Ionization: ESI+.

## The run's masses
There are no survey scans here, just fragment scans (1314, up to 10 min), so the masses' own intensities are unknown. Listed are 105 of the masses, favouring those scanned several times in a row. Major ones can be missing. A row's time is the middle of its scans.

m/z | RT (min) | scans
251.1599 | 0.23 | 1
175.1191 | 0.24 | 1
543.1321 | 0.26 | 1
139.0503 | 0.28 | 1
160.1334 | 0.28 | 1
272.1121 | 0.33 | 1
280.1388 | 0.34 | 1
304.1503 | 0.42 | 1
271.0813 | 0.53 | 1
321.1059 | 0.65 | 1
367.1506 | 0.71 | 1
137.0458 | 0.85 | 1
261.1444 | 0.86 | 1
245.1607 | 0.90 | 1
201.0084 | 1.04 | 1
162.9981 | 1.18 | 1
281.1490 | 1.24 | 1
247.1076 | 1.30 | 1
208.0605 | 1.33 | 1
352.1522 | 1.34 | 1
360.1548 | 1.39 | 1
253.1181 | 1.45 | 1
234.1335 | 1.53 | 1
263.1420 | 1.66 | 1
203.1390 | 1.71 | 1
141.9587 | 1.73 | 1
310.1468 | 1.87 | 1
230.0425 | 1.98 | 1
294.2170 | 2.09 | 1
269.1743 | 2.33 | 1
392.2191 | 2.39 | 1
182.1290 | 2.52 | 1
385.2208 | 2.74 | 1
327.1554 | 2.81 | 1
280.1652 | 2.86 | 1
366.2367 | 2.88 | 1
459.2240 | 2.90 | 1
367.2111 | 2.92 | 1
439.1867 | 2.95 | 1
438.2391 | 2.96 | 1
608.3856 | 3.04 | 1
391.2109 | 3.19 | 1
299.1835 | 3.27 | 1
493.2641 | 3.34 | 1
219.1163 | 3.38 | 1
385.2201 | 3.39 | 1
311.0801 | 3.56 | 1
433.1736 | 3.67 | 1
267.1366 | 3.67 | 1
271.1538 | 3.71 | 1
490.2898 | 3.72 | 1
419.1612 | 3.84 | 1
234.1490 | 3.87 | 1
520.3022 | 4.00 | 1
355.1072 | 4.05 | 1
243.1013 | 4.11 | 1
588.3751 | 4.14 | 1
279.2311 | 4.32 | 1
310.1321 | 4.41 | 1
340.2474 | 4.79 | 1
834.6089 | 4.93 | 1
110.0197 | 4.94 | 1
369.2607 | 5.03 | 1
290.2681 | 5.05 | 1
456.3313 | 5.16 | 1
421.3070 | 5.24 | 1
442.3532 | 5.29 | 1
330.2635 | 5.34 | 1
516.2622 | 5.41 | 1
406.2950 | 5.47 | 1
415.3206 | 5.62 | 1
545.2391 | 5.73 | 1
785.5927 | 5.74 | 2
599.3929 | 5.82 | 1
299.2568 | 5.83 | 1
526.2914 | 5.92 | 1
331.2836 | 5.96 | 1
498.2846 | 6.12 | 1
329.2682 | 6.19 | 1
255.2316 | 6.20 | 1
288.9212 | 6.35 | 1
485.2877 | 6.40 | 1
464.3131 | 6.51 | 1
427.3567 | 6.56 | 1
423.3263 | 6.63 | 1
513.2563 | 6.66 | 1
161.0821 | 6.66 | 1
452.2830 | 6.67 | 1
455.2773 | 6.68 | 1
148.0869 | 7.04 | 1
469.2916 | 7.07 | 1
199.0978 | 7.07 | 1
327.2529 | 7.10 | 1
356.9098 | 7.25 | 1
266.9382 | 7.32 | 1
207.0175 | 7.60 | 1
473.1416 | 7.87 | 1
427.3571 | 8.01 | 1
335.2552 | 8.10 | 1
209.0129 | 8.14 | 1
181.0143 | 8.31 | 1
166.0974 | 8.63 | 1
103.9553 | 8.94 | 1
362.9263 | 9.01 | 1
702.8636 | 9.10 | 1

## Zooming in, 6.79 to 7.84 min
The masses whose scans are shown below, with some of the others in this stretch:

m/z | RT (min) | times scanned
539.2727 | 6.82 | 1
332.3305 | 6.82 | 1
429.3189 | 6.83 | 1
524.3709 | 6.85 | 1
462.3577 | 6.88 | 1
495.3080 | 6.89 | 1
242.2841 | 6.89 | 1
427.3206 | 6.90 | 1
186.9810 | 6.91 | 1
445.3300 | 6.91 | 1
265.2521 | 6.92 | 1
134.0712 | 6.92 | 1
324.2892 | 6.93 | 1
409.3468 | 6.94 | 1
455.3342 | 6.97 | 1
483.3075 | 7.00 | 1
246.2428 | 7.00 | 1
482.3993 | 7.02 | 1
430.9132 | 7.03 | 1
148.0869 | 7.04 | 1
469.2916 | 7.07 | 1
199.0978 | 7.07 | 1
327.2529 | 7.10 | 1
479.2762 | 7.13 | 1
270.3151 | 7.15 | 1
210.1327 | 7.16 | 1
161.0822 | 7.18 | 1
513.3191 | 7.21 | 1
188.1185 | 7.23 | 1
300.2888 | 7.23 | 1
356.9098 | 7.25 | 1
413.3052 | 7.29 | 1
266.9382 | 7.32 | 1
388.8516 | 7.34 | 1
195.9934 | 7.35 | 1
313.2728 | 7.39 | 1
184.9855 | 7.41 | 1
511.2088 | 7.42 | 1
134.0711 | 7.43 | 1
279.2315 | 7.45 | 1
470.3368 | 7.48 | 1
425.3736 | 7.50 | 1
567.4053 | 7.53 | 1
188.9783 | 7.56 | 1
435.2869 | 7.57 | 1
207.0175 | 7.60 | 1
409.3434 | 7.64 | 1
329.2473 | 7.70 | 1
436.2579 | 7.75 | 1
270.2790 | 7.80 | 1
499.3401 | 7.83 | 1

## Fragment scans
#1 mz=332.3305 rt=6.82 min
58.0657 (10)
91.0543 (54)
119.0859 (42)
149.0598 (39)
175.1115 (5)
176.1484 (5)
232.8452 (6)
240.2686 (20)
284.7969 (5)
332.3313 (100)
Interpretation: [M]+ of C23H42N: Benzyl-dimethyl-tetradecylammonium, CCCCCCCCCCCCCC[N+](C)(C)Cc1ccccc1, or an isomer much like it. Class: Benzene and substituted derivatives.
Possible structures for C23H42N [M]+ (probability): Benzyl-dimethyl-tetradecylammonium, CCCCCCCCCCCCCC[N+](C)(C)Cc1ccccc1: 0.45; not listed: 0.55
Assigned peaks: 332.3313 C23H42N+ (precursor); 240.2686 C16H34N+ (loss of C7H8); 119.0859 C9H11+; 91.0543 C7H7+; 58.0657 C3H8N+

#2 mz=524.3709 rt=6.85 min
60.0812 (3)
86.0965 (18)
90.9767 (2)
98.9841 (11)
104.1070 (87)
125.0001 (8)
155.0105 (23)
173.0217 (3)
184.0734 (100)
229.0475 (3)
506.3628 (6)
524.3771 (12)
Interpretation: lysophosphatidylcholine; LPC 18:0; C26H54NO7P; [M+H]+. The spectrum gives chain length, not branching or attachment site.
Assigned peaks: 524.3771 C26H55NO7P+ (precursor); 506.3628 C26H53NO6P+ (loss of H2O); 184.0734 C5H15NO4P+; 155.0105 C3H8O5P+; 125.0001 C2H6O4P+; 104.1070 C5H14NO+; 98.9841 H4O4P+; 86.0965 C5H12N+

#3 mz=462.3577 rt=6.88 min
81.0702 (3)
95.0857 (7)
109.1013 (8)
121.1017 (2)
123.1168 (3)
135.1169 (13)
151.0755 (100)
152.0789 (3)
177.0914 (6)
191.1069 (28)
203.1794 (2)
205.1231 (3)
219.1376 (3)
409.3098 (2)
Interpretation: Likely formula C28H44O4 ([M+NH4]+, ion C28H48NO4+).
Assigned peaks: 191.1069 C12H15O2+; 177.0914 C11H13O2+; 151.0755 C9H11O2+; 135.1169 C10H15+; 109.1013 C8H13+; 95.0857 C7H11+

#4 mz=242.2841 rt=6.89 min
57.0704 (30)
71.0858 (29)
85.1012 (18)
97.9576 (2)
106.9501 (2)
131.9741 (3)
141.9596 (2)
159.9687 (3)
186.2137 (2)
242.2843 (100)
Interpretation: Composition C16H36N+; not identified further. Class: Organonitrogen compounds.
Assigned peaks: 242.2843 C16H36N+ (precursor); 85.1012 C6H13+; 71.0858 C5H11+; 57.0704 C4H9+

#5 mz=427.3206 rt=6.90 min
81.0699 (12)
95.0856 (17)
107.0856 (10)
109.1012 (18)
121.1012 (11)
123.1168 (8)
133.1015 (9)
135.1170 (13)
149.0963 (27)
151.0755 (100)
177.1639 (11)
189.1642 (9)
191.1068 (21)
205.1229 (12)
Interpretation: Elutes with scan 3, and the two masses fit one molecule, C28H44O4, as [M+NH4]+ there and [M+H-H2O]+ here. So this ion is probably C28H43O3+.
Possible structures for C28H42O3 [M+H]+ (probability): 13'-Hydroxy-gamma-tocotrienol, CC(=CCCC(C)=CCCC(C)=CCCC1(C)CCc2cc(O)c(C)c(C)c2O1)CO: 0.17; not listed: 0.83
Assigned peaks: 205.1229 C13H17O2+; 191.1068 C12H15O2+; 189.1642 C14H21+; 177.1639 C13H21+; 151.0755 C9H11O2+; 149.0963 C10H13O+; 135.1170 C10H15+; 133.1015 C10H13+; 123.1168 C9H15+; 121.1012 C9H13+; 109.1012 C8H13+; 107.0856 C8H11+; 95.0856 C7H11+; 81.0699 C6H9+

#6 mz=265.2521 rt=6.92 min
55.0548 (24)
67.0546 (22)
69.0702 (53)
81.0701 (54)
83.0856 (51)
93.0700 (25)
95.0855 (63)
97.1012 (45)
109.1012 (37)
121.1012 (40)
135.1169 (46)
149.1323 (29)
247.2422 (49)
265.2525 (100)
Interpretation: Composition C18H33O+; not identified further. Class: Fatty Acyls.
Assigned peaks: 265.2525 C18H33O+ (precursor); 247.2422 C18H31+ (loss of H2O); 149.1323 C11H17+; 135.1169 C10H15+; 121.1012 C9H13+; 109.1012 C8H13+; 97.1012 C7H13+; 95.0855 C7H11+; 93.0700 C7H9+; 83.0856 C6H11+; 81.0701 C6H9+; 69.0702 C5H9+; 67.0546 C5H7+; 55.0548 C4H7+

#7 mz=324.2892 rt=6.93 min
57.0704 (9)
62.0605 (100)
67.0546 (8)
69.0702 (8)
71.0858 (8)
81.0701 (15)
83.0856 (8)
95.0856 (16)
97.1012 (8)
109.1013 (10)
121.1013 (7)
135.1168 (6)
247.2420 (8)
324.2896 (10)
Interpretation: [M+H]+ of NAE 18:2, C20H37NO2.
Assigned peaks: 324.2896 C20H38NO2+ (precursor); 247.2420 C18H31+ (loss of C2H7NO2); 135.1168 C10H15+; 121.1013 C9H13+; 109.1013 C8H13+; 97.1012 C7H13+; 95.0856 C7H11+; 83.0856 C6H11+; 81.0701 C6H9+; 71.0858 C5H11+; 69.0702 C5H9+; 67.0546 C5H7+; 62.0605 C2H8NO+; 57.0704 C4H9+

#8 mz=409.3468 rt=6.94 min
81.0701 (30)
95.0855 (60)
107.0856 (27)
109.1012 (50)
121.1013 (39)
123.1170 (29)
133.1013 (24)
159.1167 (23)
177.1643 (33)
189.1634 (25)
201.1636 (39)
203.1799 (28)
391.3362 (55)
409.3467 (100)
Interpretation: Precursor ion composition C29H45O+; no structure assigned.
Assigned peaks: 409.3467 C29H45O+ (precursor); 391.3362 C29H43+ (loss of H2O); 203.1799 C15H23+; 201.1636 C15H21+; 189.1634 C14H21+; 177.1643 C13H21+; 159.1167 C12H15+; 133.1013 C10H13+; 123.1170 C9H15+; 121.1013 C9H13+; 109.1012 C8H13+; 107.0856 C8H11+; 95.0855 C7H11+; 81.0701 C6H9+

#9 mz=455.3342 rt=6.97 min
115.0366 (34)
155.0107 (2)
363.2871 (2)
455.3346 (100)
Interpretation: Likely formula C24H48O6 ([M+Na]+, ion C24H48NaO6+).
Assigned peaks: 455.3346 C24H48NaO6+ (precursor); 363.2871 C21H40NaO3+ (loss of C3H8O3); 115.0366 C3H8NaO3+

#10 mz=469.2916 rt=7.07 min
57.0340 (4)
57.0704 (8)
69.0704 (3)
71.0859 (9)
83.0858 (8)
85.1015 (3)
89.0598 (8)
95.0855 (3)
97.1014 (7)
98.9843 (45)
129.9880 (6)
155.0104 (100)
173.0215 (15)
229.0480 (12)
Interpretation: [M+H]+ of LPG O-16:1, C22H45O8P.
Assigned peaks: 229.0480 C6H14O7P+; 173.0215 C3H10O6P+; 155.0104 C3H8O5P+; 98.9843 H4O4P+; 97.1014 C7H13+; 89.0598 C4H9O2+; 83.0858 C6H11+; 71.0859 C5H11+; 57.0704 C4H9+

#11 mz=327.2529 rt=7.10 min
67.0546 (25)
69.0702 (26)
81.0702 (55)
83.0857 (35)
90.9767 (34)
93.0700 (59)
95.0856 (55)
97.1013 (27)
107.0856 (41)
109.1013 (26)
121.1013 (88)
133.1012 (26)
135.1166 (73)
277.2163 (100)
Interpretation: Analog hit: FA 18:1;O methyl ester | [M+H-H2O]+ | delta +31.9898 | +O2. (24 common, 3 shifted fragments) Ion formula C19H35O4+. Treat the relationship as a lead only.
Assigned peaks: 277.2163 C18H29O2+; 135.1166 C10H15+; 133.1012 C10H13+; 121.1013 C9H13+; 109.1013 C8H13+; 107.0856 C8H11+; 97.1013 C7H13+; 95.0856 C7H11+; 93.0700 C7H9+; 83.0857 C6H11+; 81.0702 C6H9+; 69.0702 C5H9+; 67.0546 C5H7+

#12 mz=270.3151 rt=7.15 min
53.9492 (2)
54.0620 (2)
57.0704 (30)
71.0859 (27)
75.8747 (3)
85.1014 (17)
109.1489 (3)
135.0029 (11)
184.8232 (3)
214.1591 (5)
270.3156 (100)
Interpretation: Composition C18H40N+; not identified further.
Assigned peaks: 270.3156 C18H40N+ (precursor); 85.1014 C6H13+; 71.0859 C5H11+; 57.0704 C4H9+

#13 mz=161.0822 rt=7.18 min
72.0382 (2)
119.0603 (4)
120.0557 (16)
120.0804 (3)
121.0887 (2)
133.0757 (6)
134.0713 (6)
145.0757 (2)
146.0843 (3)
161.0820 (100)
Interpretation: Composition C8H9N4+; not identified further.
Assigned peaks: 161.0820 C8H9N4+ (precursor); 134.0713 C7H8N3+ (loss of HCN); 120.0557 C6H6N3+ (loss of C2H3N); 119.0603 C7H7N2+ (loss of CH2N2)

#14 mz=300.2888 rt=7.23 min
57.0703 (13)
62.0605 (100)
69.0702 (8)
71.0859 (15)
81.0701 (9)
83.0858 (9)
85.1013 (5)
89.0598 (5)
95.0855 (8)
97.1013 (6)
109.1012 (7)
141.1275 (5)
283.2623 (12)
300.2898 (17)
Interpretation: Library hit: Palmitoylethanolamide; C18H37NO2; [M+H]+; C(O)CNC(=O)CCCCCCCCCCCCCCC. In shorthand, NAE 16:0. Chain isomers are possible.
Assigned peaks: 300.2898 C18H38NO2+ (precursor); 283.2623 C18H35O2+ (loss of NH3); 109.1012 C8H13+; 97.1013 C7H13+; 95.0855 C7H11+; 85.1013 C6H13+; 83.0858 C6H11+; 81.0701 C6H9+; 71.0859 C5H11+; 69.0702 C5H9+; 62.0605 C2H8NO+; 57.0703 C4H9+

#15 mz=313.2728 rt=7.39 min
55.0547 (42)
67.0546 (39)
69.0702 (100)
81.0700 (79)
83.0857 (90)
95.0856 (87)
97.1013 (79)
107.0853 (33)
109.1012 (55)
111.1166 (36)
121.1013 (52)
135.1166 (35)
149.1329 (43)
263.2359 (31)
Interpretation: Composition C19H37O3+; not identified further.
Assigned peaks: 263.2359 C18H31O+; 149.1329 C11H17+; 135.1166 C10H15+; 121.1013 C9H13+; 111.1166 C8H15+; 109.1012 C8H13+; 107.0853 C8H11+; 97.1013 C7H13+; 95.0856 C7H11+; 83.0857 C6H11+; 81.0700 C6H9+; 69.0702 C5H9+; 67.0546 C5H7+; 55.0547 C4H7+

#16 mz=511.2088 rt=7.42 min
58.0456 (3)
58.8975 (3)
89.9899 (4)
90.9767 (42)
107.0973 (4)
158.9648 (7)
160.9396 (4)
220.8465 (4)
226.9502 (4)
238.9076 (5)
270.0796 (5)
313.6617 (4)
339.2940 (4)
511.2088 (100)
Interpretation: Best ion formula, uncertain: C30H32NaO6+. This scan alone may not settle the call.

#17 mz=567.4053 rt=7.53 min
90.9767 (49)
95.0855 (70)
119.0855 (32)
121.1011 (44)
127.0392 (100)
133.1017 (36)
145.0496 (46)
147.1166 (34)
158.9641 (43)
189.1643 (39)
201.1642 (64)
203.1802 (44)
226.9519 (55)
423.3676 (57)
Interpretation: Composition C36H55O5+; not identified further.
Assigned peaks: 203.1802 C15H23+; 201.1642 C15H21+; 189.1643 C14H21+; 147.1166 C11H15+; 145.0496 C6H9O4+; 133.1017 C10H13+; 127.0392 C6H7O3+; 121.1011 C9H13+; 119.0855 C9H11+; 95.0855 C7H11+

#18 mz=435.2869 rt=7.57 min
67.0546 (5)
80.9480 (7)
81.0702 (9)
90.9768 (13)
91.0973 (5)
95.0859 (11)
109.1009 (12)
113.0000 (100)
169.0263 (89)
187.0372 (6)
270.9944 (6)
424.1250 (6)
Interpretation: Likely formula C22H43O6P ([M+H]+, ion C22H44O6P+).
Possible structures for C22H43O6P [M+H]+ (probability): CCCCCCCCC=CCCCCCCC=COCC(O)COP(=O)(O)OC (in silico): 0.15; not listed: 0.85
Assigned peaks: 187.0372 C4H12O6P+; 169.0263 C4H10O5P+; 113.0000 CH6O4P+; 109.1009 C8H13+; 95.0859 C7H11+; 81.0702 C6H9+; 67.0546 C5H7+

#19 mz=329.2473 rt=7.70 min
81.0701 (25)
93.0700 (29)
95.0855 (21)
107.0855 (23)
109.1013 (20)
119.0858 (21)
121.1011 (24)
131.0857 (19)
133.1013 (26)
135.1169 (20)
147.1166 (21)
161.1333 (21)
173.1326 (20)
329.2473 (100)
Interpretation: Composition C22H33O2+; not identified further. Class: Fatty Acyls.
Assigned peaks: 329.2473 C22H33O2+ (precursor); 173.1326 C13H17+; 161.1333 C12H17+; 147.1166 C11H15+; 135.1169 C10H15+; 133.1013 C10H13+; 131.0857 C10H11+; 121.1011 C9H13+; 119.0858 C9H11+; 109.1013 C8H13+; 107.0855 C8H11+; 95.0855 C7H11+; 93.0700 C7H9+; 81.0701 C6H9+

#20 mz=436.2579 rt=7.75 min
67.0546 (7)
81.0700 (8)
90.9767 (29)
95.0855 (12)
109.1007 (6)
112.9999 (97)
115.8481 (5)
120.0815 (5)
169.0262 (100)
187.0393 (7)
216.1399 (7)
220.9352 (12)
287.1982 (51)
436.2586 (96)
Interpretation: By mass alone: 120.0815 C8H10N+, 109.1007 C8H13+, 95.0855 C7H11+, 81.0700 C6H9+, 67.0546 C5H7+. No formula scored well. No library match.

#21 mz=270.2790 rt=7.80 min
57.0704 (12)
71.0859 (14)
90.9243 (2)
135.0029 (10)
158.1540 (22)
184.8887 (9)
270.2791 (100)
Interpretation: Likely formula C17H35NO ([M+H]+, ion C17H36NO+).
Possible structures for C17H35NO [M+H]+ (probability): N-octylnonanamide, CCCCCCCCNC(=O)CCCCCCCC: 0.14; N,N-bis(2-ethylhexyl)formamide, CCCCC(CC)CN(C=O)CC(CC)CCCC: 0.12; N,N-dioctylformamide, CCCCCCCCN(C=O)CCCCCCCC: 0.04; 7-methyl-N-octyloctanamide, CCCCCCCCNC(=O)CCCCCC(C)C: 0.04; not listed: 0.66
Assigned peaks: 270.2791 C17H36NO+ (precursor); 158.1540 C9H20NO+; 71.0859 C5H11+; 57.0704 C4H9+

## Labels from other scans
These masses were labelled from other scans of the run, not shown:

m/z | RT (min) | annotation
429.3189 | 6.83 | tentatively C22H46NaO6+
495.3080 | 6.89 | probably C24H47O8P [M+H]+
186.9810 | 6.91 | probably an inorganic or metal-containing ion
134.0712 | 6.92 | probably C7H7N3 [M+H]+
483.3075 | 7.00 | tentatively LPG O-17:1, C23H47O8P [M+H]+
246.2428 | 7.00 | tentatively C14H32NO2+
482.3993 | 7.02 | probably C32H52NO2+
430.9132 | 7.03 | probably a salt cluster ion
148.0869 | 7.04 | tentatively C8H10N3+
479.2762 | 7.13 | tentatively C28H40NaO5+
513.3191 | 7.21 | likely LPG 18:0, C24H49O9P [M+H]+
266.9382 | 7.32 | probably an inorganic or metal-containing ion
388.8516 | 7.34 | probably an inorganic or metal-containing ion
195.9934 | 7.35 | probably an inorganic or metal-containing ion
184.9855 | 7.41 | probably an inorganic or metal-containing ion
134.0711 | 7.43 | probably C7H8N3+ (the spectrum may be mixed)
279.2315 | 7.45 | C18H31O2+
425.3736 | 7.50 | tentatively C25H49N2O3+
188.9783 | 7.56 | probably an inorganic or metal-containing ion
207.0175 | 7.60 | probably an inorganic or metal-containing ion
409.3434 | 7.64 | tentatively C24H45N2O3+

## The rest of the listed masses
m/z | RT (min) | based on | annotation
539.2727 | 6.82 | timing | probably [M+2Na-H]+ of the molecule that gives 495.3080 (C24H47O8P)
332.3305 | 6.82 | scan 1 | Benzyl-dimethyl-tetradecylammonium or an isomer, C23H42N [M]+, usually a lab contaminant
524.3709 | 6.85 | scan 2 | LPC 18:0, C26H54NO7P [M+H]+
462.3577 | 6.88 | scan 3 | probably C28H44O4 [M+NH4]+
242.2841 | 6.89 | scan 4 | C16H36N+
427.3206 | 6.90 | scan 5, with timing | probably [M+H-H2O]+ of the molecule that gives 462.3577 (C28H44O4)
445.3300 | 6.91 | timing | probably [M+H]+ of the molecule that gives 462.3577 (C28H44O4)
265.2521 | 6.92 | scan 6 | C18H33O+
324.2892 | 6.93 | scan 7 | NAE 18:2, C20H37NO2 [M+H]+
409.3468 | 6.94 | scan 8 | C29H45O+
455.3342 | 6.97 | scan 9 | probably C24H48O6 [M+Na]+
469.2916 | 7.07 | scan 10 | LPG O-16:1, C22H45O8P [M+H]+
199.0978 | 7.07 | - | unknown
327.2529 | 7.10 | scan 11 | C19H35O4+
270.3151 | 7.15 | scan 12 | C18H40N+
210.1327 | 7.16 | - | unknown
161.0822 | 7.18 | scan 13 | C8H9N4+
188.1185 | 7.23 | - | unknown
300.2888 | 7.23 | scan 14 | putatively Palmitoylethanolamide or an isomer, C18H37NO2 [M+H]+
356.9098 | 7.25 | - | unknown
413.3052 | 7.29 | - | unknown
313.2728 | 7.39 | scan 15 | C19H37O3+
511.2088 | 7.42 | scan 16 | tentatively C30H32NaO6+
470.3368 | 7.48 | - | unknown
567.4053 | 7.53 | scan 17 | C36H55O5+
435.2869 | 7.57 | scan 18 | probably C22H43O6P [M+H]+
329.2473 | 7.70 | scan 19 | C22H33O2+
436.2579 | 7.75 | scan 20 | unknown
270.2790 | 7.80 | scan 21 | probably C17H35NO [M+H]+
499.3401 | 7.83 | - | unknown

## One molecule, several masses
- At 6.88 min, 3 masses probably come from one molecule, C28H44O4: 462.3577 [M+NH4]+, 445.3300 [M+H]+ and 427.3206 [M+H-H2O]+.
- At 6.89 min, 2 masses probably come from one molecule, C24H47O8P: 495.3080 [M+H]+ and 539.2727 [M+2Na-H]+.